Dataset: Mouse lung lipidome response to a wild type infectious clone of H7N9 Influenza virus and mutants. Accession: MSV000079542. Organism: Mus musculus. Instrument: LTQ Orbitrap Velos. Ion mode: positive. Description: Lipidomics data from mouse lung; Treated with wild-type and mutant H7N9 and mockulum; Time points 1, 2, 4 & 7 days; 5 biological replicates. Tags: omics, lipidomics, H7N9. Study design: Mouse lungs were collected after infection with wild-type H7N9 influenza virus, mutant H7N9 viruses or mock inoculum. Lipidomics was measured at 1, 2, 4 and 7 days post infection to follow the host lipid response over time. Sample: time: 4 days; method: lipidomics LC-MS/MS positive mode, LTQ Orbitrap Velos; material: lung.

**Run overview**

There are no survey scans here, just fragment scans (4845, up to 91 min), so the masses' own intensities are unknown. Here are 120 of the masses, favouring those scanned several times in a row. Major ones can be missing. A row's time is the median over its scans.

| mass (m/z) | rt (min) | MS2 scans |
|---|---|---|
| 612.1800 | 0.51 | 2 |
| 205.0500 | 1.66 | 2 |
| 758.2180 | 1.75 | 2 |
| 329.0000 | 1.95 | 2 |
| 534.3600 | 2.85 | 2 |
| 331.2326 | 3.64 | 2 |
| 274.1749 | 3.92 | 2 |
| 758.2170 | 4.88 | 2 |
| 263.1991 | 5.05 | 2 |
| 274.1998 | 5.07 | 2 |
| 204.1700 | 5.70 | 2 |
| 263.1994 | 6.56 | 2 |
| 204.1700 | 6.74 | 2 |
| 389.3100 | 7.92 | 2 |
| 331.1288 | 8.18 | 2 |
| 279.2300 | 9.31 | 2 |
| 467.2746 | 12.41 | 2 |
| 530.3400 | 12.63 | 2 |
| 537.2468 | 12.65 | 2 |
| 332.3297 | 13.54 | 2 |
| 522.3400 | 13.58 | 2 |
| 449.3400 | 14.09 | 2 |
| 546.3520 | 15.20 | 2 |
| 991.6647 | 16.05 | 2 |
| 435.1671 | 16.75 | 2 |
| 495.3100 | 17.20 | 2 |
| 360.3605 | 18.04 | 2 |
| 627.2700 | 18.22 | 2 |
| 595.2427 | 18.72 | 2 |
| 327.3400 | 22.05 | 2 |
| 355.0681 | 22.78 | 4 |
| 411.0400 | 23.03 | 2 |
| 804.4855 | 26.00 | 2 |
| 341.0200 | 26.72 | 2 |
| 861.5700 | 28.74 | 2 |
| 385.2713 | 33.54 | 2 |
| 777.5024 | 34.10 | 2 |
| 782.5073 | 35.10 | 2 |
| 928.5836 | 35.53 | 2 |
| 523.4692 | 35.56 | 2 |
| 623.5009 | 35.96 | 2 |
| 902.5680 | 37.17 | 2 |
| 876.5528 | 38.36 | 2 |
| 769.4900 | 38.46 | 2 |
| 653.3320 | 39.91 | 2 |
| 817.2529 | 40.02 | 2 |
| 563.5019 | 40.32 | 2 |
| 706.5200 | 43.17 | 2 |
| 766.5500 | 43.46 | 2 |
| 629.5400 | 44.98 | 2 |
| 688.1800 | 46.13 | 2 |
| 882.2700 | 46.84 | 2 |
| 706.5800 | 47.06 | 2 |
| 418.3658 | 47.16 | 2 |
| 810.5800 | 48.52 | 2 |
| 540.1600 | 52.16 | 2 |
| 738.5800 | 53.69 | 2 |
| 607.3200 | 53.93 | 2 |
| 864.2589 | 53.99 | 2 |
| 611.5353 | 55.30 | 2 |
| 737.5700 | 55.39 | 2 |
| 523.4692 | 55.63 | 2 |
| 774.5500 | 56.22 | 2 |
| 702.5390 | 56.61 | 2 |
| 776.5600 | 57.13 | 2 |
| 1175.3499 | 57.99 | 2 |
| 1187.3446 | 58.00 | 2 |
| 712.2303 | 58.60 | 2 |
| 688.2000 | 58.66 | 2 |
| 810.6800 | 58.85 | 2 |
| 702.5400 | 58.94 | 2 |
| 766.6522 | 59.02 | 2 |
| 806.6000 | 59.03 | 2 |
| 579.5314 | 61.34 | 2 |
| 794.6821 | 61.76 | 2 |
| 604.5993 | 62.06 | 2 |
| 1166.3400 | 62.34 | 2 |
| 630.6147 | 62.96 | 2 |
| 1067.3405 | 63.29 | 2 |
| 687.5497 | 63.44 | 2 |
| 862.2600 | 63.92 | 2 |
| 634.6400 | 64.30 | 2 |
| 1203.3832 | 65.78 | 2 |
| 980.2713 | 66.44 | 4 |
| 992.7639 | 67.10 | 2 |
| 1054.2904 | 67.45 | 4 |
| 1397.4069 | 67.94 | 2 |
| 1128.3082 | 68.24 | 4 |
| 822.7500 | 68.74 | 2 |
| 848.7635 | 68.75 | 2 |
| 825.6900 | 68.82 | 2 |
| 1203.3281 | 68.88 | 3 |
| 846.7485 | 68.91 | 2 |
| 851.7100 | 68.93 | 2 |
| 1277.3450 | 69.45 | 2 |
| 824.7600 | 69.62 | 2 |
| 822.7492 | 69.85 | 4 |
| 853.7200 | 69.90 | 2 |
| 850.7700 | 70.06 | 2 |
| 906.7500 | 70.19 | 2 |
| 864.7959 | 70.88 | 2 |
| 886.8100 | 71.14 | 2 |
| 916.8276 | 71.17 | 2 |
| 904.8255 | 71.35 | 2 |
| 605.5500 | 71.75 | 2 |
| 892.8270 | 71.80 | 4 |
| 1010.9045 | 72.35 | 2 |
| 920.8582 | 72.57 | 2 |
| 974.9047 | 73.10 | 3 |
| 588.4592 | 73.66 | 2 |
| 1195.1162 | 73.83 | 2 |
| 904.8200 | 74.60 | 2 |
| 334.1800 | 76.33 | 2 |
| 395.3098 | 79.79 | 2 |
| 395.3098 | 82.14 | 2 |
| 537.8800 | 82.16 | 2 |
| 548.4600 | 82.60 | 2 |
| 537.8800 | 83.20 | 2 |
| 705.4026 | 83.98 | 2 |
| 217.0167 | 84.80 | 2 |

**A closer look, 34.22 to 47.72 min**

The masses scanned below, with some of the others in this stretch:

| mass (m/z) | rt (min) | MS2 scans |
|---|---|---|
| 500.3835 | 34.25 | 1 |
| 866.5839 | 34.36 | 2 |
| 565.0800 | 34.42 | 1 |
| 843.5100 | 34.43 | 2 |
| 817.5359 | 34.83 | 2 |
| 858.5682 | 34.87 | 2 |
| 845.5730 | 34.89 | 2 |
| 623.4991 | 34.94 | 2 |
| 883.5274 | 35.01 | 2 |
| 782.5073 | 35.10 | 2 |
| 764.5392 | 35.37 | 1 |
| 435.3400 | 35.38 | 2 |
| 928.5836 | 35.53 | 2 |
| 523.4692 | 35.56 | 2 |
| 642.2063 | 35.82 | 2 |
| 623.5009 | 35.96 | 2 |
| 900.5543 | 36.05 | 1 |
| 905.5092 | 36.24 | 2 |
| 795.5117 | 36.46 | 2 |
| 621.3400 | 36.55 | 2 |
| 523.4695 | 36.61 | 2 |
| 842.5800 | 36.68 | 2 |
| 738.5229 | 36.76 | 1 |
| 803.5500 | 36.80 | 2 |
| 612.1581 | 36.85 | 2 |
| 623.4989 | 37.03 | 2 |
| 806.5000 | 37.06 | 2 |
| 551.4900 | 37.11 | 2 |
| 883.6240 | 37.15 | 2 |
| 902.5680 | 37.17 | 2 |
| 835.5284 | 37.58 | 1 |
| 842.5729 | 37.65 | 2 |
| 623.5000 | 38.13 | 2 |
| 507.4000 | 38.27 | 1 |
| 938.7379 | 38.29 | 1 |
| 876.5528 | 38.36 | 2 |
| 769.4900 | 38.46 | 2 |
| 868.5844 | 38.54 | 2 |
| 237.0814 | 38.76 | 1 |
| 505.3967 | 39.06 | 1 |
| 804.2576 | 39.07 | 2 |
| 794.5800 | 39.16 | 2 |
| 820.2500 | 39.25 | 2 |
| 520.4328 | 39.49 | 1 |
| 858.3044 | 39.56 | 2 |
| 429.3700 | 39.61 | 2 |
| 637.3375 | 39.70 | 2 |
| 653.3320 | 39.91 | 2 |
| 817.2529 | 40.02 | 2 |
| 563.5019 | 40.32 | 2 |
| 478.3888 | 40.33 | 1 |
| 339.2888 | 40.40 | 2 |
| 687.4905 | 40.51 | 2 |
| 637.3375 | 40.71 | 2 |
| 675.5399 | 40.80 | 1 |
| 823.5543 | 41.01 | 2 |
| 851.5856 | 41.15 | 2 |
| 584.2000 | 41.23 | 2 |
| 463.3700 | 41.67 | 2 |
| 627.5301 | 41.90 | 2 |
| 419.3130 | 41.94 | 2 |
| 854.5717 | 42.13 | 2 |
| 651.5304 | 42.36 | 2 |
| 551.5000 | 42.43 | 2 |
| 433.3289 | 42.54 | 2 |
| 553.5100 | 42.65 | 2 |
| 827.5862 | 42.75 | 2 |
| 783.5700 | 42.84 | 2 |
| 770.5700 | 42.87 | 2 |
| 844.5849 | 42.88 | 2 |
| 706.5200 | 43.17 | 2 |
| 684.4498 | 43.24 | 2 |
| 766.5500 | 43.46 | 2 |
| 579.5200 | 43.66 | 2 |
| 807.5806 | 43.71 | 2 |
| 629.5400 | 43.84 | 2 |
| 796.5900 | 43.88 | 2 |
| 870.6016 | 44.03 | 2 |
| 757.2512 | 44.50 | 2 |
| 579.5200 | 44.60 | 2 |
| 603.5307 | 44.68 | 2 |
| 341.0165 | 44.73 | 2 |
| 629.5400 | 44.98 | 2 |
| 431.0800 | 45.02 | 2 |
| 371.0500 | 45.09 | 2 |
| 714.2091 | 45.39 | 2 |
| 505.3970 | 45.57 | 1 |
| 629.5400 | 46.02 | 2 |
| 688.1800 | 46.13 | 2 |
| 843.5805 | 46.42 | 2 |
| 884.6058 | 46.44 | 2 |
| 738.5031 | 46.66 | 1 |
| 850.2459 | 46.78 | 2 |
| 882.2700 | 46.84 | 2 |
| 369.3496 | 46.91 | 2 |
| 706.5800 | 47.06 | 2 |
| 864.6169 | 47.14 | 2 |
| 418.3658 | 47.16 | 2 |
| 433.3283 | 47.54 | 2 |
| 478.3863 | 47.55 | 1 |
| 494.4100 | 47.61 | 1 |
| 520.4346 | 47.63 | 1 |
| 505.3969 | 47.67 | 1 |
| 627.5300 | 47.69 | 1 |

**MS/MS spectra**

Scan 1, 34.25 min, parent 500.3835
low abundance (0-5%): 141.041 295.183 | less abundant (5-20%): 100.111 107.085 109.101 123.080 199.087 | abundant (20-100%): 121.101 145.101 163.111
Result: By mass alone: 163.111 C11H15O+, 145.101 C11H13+, 121.101 C9H13+, 109.101 C8H13+, 107.085 C8H11+, 100.111 C6H14N+. Tentative formulas, best first: C28H55NO4P+, score 0.47. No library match.

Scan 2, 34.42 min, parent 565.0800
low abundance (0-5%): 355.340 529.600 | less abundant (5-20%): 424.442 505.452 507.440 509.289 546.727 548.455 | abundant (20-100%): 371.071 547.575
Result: Tentatively dTDP-D-glucose, Cc1cn(C2CC(O)C(COP(=O)(O)OP(=O)(O)OC3OC(CO)C(O)C(O)C3O)O2)c(=O)[nH]c1=O or a related isomer (C16H26N2O16P2, [M+H]+). Estimated probability 0.58.

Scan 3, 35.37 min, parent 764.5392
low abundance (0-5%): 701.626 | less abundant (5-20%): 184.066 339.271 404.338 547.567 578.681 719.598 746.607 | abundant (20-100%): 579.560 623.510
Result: Tentative composition C40H79NO10P+. Estimated probability 0.65.
Peak assignments: 623.510 = C37H69NO6+•

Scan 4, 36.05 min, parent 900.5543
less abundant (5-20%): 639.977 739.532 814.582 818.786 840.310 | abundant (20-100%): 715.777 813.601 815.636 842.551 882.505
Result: The ion is C47H83NO13P+. This ion alone may not settle the call.

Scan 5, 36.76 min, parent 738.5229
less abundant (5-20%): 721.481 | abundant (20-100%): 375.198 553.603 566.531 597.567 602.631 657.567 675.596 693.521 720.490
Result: Tentative composition C38H77NO10P+. A better scan would help confirm this.

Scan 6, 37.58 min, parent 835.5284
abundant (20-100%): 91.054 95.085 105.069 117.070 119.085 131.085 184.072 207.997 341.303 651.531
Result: By mass alone: 131.085 C10H11+, 119.085 C9H11+, 117.070 C9H9+, 105.069 C8H9+, 95.085 C7H11+, 91.054 C7H7+. Commonly read as 91.054 (benzyl or tropylium), though other structures fit. No confident formula. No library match.

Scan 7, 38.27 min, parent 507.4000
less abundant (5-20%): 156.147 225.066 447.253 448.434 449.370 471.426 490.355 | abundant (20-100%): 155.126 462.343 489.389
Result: Neutral losses: HCl to 471.426, C2H7N to 462.343. No confident formula. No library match.

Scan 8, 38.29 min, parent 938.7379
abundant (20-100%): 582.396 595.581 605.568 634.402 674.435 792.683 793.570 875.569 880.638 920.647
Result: Neutral losses: C6H10O4 to 792.683. No confident formula. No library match.

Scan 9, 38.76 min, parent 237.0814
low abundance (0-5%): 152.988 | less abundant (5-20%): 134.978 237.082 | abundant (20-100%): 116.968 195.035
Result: Reads as inorganic or metal-containing ion. Estimated probability 0.93.

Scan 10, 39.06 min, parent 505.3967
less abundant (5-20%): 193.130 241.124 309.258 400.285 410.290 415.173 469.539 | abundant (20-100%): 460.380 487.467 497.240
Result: Tentative composition C30H53N2O4+. A better scan would help confirm this.

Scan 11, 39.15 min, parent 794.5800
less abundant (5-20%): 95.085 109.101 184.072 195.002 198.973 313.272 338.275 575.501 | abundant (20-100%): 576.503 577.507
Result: By mass alone: 109.101 C8H13+, 95.085 C7H11+. No confident formula. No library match.

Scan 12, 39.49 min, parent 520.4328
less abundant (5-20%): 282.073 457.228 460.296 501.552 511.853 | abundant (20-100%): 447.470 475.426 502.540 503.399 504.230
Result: Tentative composition C32H58NO4+. Much of the strong signal is not assigned to this ion.

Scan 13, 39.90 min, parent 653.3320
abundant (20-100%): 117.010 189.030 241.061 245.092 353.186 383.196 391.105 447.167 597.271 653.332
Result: Tentative composition C34H55O8P2+. Estimated probability 0.57.
Peak assignments: 653.332 = C34H55O8P2+ precursor | 597.271 = C30H47O8P2+ | 447.167 = C20H33O7P2+ | 391.105 = C16H25O7P2+ | 383.196 = C20H32O5P+ | 353.186 = C19H30O4P+ | 245.092 = C11H18O4P+ | 241.061 = C11H14O4P+ | 189.030 = C7H10O4P+

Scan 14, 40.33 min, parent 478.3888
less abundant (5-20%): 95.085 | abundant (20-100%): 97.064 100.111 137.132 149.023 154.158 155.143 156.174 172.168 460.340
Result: By mass alone: 156.174 C10H22N+, 155.143 C10H19O+, 154.158 C10H20N+, 137.132 C10H17+, 100.111 C6H14N+, 95.085 C7H11+. No confident formula. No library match.

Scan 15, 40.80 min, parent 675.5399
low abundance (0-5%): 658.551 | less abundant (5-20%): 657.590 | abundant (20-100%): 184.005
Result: Tentative composition C37H76N2O6P+. A better scan would help confirm this.

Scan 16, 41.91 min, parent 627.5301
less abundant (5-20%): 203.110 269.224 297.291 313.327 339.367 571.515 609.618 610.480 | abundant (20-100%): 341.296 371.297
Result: Tentative composition C41H71O4+. Much of the strong signal is not assigned to this ion.

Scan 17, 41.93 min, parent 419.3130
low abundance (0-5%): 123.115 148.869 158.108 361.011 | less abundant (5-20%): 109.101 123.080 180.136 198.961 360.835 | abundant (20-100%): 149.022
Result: Likely formula C26H42O4 ([M+H]+, ion C26H43O4+). Estimated probability 0.85.
Peak assignments: 149.022 = C8H5O3+ | 123.080 = C8H11O+ | 109.101 = C8H13+

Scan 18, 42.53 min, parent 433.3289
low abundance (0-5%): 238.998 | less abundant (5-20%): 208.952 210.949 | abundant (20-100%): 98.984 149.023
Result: Tentative composition C27H45O4+. Much of the strong signal is not assigned to this ion.

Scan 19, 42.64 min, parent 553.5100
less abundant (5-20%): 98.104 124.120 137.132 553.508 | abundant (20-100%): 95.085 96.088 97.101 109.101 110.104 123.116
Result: By mass alone: 137.132 C10H17+, 123.116 C9H15+, 109.101 C8H13+, 97.101 C7H13+, 95.085 C7H11+. No confident formula. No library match.

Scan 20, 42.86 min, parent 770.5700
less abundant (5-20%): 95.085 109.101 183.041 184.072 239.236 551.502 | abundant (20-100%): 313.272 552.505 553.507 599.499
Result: By mass alone: 109.101 C8H13+, 95.085 C7H11+. No confident formula. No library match.

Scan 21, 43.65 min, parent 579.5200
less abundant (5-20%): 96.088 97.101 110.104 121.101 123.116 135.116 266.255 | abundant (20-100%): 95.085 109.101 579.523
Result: By mass alone: 135.116 C10H15+, 123.116 C9H15+, 121.101 C9H13+, 109.101 C8H13+, 97.101 C7H13+, 95.085 C7H11+. No confident formula. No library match.

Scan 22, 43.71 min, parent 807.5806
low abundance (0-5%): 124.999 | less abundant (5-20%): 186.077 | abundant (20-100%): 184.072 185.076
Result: Likely the lipid PC 34:2;O2 (C42H80NO10P, [M+NH4]+). Estimated probability 0.80.
Peak assignments: 184.072 = C5H15NO4P+

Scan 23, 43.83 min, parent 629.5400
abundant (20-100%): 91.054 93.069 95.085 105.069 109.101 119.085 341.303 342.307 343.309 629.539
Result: By mass alone: 119.085 C9H11+, 109.101 C8H13+, 105.069 C8H9+, 95.085 C7H11+, 93.069 C7H9+, 91.054 C7H7+. Commonly read as 91.054 (benzyl or tropylium), though other structures fit. No confident formula. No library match.

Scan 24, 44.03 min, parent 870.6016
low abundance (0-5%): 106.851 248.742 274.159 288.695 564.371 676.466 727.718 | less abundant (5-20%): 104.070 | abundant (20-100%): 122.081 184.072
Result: By mass alone: 122.081 C4H12NO3+, 104.070 C4H10NO2+. No confident formula. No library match.

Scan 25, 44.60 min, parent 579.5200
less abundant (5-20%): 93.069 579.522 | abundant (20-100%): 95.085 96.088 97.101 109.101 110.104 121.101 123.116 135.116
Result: By mass alone: 135.116 C10H15+, 123.116 C9H15+, 121.101 C9H13+, 109.101 C8H13+, 97.101 C7H13+, 95.085 C7H11+, 93.069 C7H9+. No confident formula. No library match.

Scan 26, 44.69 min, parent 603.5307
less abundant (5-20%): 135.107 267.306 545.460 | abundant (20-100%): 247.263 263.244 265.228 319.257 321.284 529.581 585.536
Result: Tentative composition C39H71O4+. A better scan would help confirm this. Much of the strong signal is not assigned to this ion.

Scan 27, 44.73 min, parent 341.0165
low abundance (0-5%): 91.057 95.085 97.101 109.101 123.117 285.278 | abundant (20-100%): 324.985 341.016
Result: Tentative formulas, best first: C10H15O9P2+, score 0.55; C12H15KO7P+, score 0.19. Top candidate: [M+H]+ of C10H14O9P2. Under C10H15O9P2+: fragments: 324.985 C9H11O9P2+, 109.101 C8H13+, 95.085 C7H11+. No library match.

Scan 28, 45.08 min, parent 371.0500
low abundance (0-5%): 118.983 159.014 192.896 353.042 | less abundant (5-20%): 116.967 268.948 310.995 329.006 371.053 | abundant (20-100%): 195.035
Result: Tentative formulas, best first: C15H16FN2O4S2+, score 0.36. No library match.

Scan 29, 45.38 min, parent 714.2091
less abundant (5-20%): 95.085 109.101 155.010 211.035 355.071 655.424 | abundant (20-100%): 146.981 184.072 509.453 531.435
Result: By mass alone: 109.101 C8H13+, 95.085 C7H11+. No confident formula. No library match.

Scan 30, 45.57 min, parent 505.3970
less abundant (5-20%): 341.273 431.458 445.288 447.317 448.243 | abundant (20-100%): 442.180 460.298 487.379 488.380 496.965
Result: Tentative composition C30H53N2O4+. Much of the strong signal is not assigned to this ion.

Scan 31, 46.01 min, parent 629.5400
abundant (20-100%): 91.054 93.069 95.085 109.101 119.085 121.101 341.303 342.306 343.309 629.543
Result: By mass alone: 121.101 C9H13+, 119.085 C9H11+, 109.101 C8H13+, 95.085 C7H11+, 93.069 C7H9+, 91.054 C7H7+. Commonly read as 91.054 (benzyl or tropylium), though other structures fit. No confident formula. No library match.

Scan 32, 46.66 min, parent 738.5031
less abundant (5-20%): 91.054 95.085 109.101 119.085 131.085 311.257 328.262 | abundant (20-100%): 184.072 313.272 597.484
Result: The ion is C41H73NO8P+. Estimated probability 1.00. Class: Glycerophospholipids.
Peak assignments: 328.262 = C22H34NO+ | 313.272 = C19H37O3+ | 311.257 = C19H35O3+ | 184.072 = C5H15NO4P+ | 131.085 = C10H11+ | 119.085 = C9H11+ | 109.101 = C8H13+ | 95.085 = C7H11+ | 91.054 = C7H7+

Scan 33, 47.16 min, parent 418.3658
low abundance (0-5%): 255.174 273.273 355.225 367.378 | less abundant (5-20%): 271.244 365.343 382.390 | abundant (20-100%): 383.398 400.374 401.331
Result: The ion is C27H48NO2+. A better scan would help confirm this. Much of the strong signal is not assigned to this ion.

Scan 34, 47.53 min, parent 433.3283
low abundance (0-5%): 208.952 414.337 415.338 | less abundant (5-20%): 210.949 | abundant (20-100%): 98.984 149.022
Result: Tentative composition C27H45O4+. Much of the strong signal is not assigned to this ion.

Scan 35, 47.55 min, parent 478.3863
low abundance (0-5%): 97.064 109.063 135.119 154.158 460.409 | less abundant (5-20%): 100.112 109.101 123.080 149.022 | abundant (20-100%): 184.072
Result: By mass alone: 123.080 C8H11O+, 109.101 C8H13+, 100.112 C6H14N+. No confident formula. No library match.

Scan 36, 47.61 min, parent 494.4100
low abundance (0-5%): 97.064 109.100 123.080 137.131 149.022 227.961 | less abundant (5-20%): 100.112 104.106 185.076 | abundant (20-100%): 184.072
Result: By mass alone: 104.106 C5H14NO+, 100.112 C6H14N+. No confident formula. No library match.

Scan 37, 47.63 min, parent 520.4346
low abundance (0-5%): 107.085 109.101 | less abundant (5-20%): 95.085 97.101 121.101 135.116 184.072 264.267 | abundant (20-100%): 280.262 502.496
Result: By mass alone: 135.116 C10H15+, 121.101 C9H13+, 97.101 C7H13+, 95.085 C7H11+. No confident formula. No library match.

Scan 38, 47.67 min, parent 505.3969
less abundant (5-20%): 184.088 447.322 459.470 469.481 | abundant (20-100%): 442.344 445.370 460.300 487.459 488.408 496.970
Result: Tentative composition C30H53N2O4+. A better scan would help confirm this.

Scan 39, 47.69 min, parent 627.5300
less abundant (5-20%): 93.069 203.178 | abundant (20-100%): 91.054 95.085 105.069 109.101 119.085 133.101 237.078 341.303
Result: Tentative composition C41H71O4+.
Peak assignments: 341.303 = C21H41O3+ | 203.178 = C15H23+ | 133.101 = C10H13+ | 119.085 = C9H11+ | 109.101 = C8H13+ | 105.069 = C8H9+ | 95.085 = C7H11+ | 93.069 = C7H9+ | 91.054 = C7H7+

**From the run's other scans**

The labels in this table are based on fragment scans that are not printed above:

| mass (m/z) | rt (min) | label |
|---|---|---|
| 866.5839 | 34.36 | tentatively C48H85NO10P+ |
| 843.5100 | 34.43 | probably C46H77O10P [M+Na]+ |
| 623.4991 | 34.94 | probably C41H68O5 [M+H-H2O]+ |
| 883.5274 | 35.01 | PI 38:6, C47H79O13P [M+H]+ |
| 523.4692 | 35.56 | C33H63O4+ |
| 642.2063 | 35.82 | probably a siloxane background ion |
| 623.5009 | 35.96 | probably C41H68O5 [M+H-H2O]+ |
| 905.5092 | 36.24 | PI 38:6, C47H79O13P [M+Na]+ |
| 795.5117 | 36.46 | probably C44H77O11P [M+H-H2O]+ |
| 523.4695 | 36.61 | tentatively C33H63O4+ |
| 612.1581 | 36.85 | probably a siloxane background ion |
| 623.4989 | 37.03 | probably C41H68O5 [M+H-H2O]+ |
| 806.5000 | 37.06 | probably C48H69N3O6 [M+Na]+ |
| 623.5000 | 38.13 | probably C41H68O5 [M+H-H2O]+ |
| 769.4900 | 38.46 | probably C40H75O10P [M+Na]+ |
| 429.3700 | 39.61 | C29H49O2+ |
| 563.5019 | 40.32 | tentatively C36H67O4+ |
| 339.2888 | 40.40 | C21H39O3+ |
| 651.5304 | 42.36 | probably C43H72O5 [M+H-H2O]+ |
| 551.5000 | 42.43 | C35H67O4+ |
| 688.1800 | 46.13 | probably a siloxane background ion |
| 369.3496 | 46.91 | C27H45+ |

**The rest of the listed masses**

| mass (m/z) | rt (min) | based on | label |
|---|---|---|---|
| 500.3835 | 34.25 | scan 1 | unknown |
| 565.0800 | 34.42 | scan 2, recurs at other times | tentatively dTDP-D-glucose or an isomer, C16H26N2O16P2 [M+H]+ (perhaps background, or a peak's tail) |
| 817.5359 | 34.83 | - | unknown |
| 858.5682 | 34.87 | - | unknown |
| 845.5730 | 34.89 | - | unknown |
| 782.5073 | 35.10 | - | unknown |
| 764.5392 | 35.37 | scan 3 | tentatively C40H79NO10P+ |
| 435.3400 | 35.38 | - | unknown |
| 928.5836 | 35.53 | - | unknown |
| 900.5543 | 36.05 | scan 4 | probably C47H83NO13P+ |
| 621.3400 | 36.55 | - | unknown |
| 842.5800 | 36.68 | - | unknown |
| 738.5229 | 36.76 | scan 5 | tentatively C38H77NO10P+ |
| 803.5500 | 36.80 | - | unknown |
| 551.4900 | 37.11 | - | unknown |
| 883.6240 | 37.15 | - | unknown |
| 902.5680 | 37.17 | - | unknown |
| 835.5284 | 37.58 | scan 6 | unknown |
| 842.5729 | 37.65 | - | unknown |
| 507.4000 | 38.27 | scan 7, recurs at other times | unknown (perhaps background, or a peak's tail) |
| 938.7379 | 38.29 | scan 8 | unknown |
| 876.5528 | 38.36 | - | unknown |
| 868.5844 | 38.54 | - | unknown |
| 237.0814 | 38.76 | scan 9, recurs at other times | probably an inorganic or metal-containing ion (perhaps background, or a peak's tail) |
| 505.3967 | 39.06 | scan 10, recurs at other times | tentatively C30H53N2O4+ (perhaps background, or a peak's tail) |
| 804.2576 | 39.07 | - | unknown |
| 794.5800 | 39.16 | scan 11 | unknown |
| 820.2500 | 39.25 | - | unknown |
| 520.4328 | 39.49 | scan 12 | tentatively C32H58NO4+ (the spectrum may be mixed) |
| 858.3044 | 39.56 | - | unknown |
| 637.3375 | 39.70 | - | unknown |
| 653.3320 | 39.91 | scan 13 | tentatively C34H55O8P2+ |
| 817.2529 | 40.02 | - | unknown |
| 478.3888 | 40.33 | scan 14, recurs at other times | unknown (perhaps background, or a peak's tail) |
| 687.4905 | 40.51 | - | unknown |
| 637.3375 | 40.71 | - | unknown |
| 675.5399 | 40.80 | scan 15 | tentatively C37H76N2O6P+ |
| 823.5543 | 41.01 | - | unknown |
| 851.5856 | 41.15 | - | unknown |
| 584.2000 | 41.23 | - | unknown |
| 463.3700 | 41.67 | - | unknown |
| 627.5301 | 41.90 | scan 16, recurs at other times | tentatively C41H71O4+ (the spectrum may be mixed) (perhaps background, or a peak's tail) |
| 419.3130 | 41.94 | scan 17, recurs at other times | probably C26H42O4 [M+H]+ (perhaps background, or a peak's tail) |
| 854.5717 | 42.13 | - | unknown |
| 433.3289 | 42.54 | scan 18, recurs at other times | tentatively C27H45O4+ (the spectrum may be mixed) (perhaps background, or a peak's tail) |
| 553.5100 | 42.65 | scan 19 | unknown |
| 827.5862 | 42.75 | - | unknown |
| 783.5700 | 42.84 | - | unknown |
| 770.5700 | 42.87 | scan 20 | unknown |
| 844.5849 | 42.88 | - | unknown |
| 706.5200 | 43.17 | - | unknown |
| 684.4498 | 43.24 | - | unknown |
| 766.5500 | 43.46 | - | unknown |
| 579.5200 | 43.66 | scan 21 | unknown |
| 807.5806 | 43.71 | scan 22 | likely PC 34:2;O2, C42H80NO10P [M+NH4]+ |
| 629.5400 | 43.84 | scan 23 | unknown |
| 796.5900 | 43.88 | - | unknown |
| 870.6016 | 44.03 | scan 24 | unknown |
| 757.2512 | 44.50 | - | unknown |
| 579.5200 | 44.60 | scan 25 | unknown |
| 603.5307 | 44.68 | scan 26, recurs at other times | tentatively C39H71O4+ (the spectrum may be mixed) (perhaps background, or a peak's tail) |
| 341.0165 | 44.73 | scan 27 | unknown |
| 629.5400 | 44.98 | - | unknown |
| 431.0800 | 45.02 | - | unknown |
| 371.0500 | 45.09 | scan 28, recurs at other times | unknown (perhaps background, or a peak's tail) |
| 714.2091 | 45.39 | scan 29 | unknown |
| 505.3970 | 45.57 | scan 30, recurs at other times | tentatively C30H53N2O4+ (the spectrum may be mixed) (perhaps background, or a peak's tail) |
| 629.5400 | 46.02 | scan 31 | unknown |
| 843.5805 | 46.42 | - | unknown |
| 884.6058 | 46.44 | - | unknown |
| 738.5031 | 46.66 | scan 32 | C41H73NO8P+ |
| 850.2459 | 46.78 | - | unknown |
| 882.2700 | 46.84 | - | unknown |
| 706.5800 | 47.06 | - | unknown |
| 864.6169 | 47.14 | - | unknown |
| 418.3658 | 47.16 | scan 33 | probably C27H48NO2+ (the spectrum may be mixed) |
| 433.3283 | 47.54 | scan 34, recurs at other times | tentatively C27H45O4+ (the spectrum may be mixed) (perhaps background, or a peak's tail) |
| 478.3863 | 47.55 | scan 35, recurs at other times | unknown (perhaps background, or a peak's tail) |
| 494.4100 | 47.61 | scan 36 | unknown |
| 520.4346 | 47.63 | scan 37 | unknown |
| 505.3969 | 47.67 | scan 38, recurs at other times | tentatively C30H53N2O4+ (perhaps background, or a peak's tail) |
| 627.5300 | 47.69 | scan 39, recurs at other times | tentatively C41H71O4+ (perhaps background, or a peak's tail) |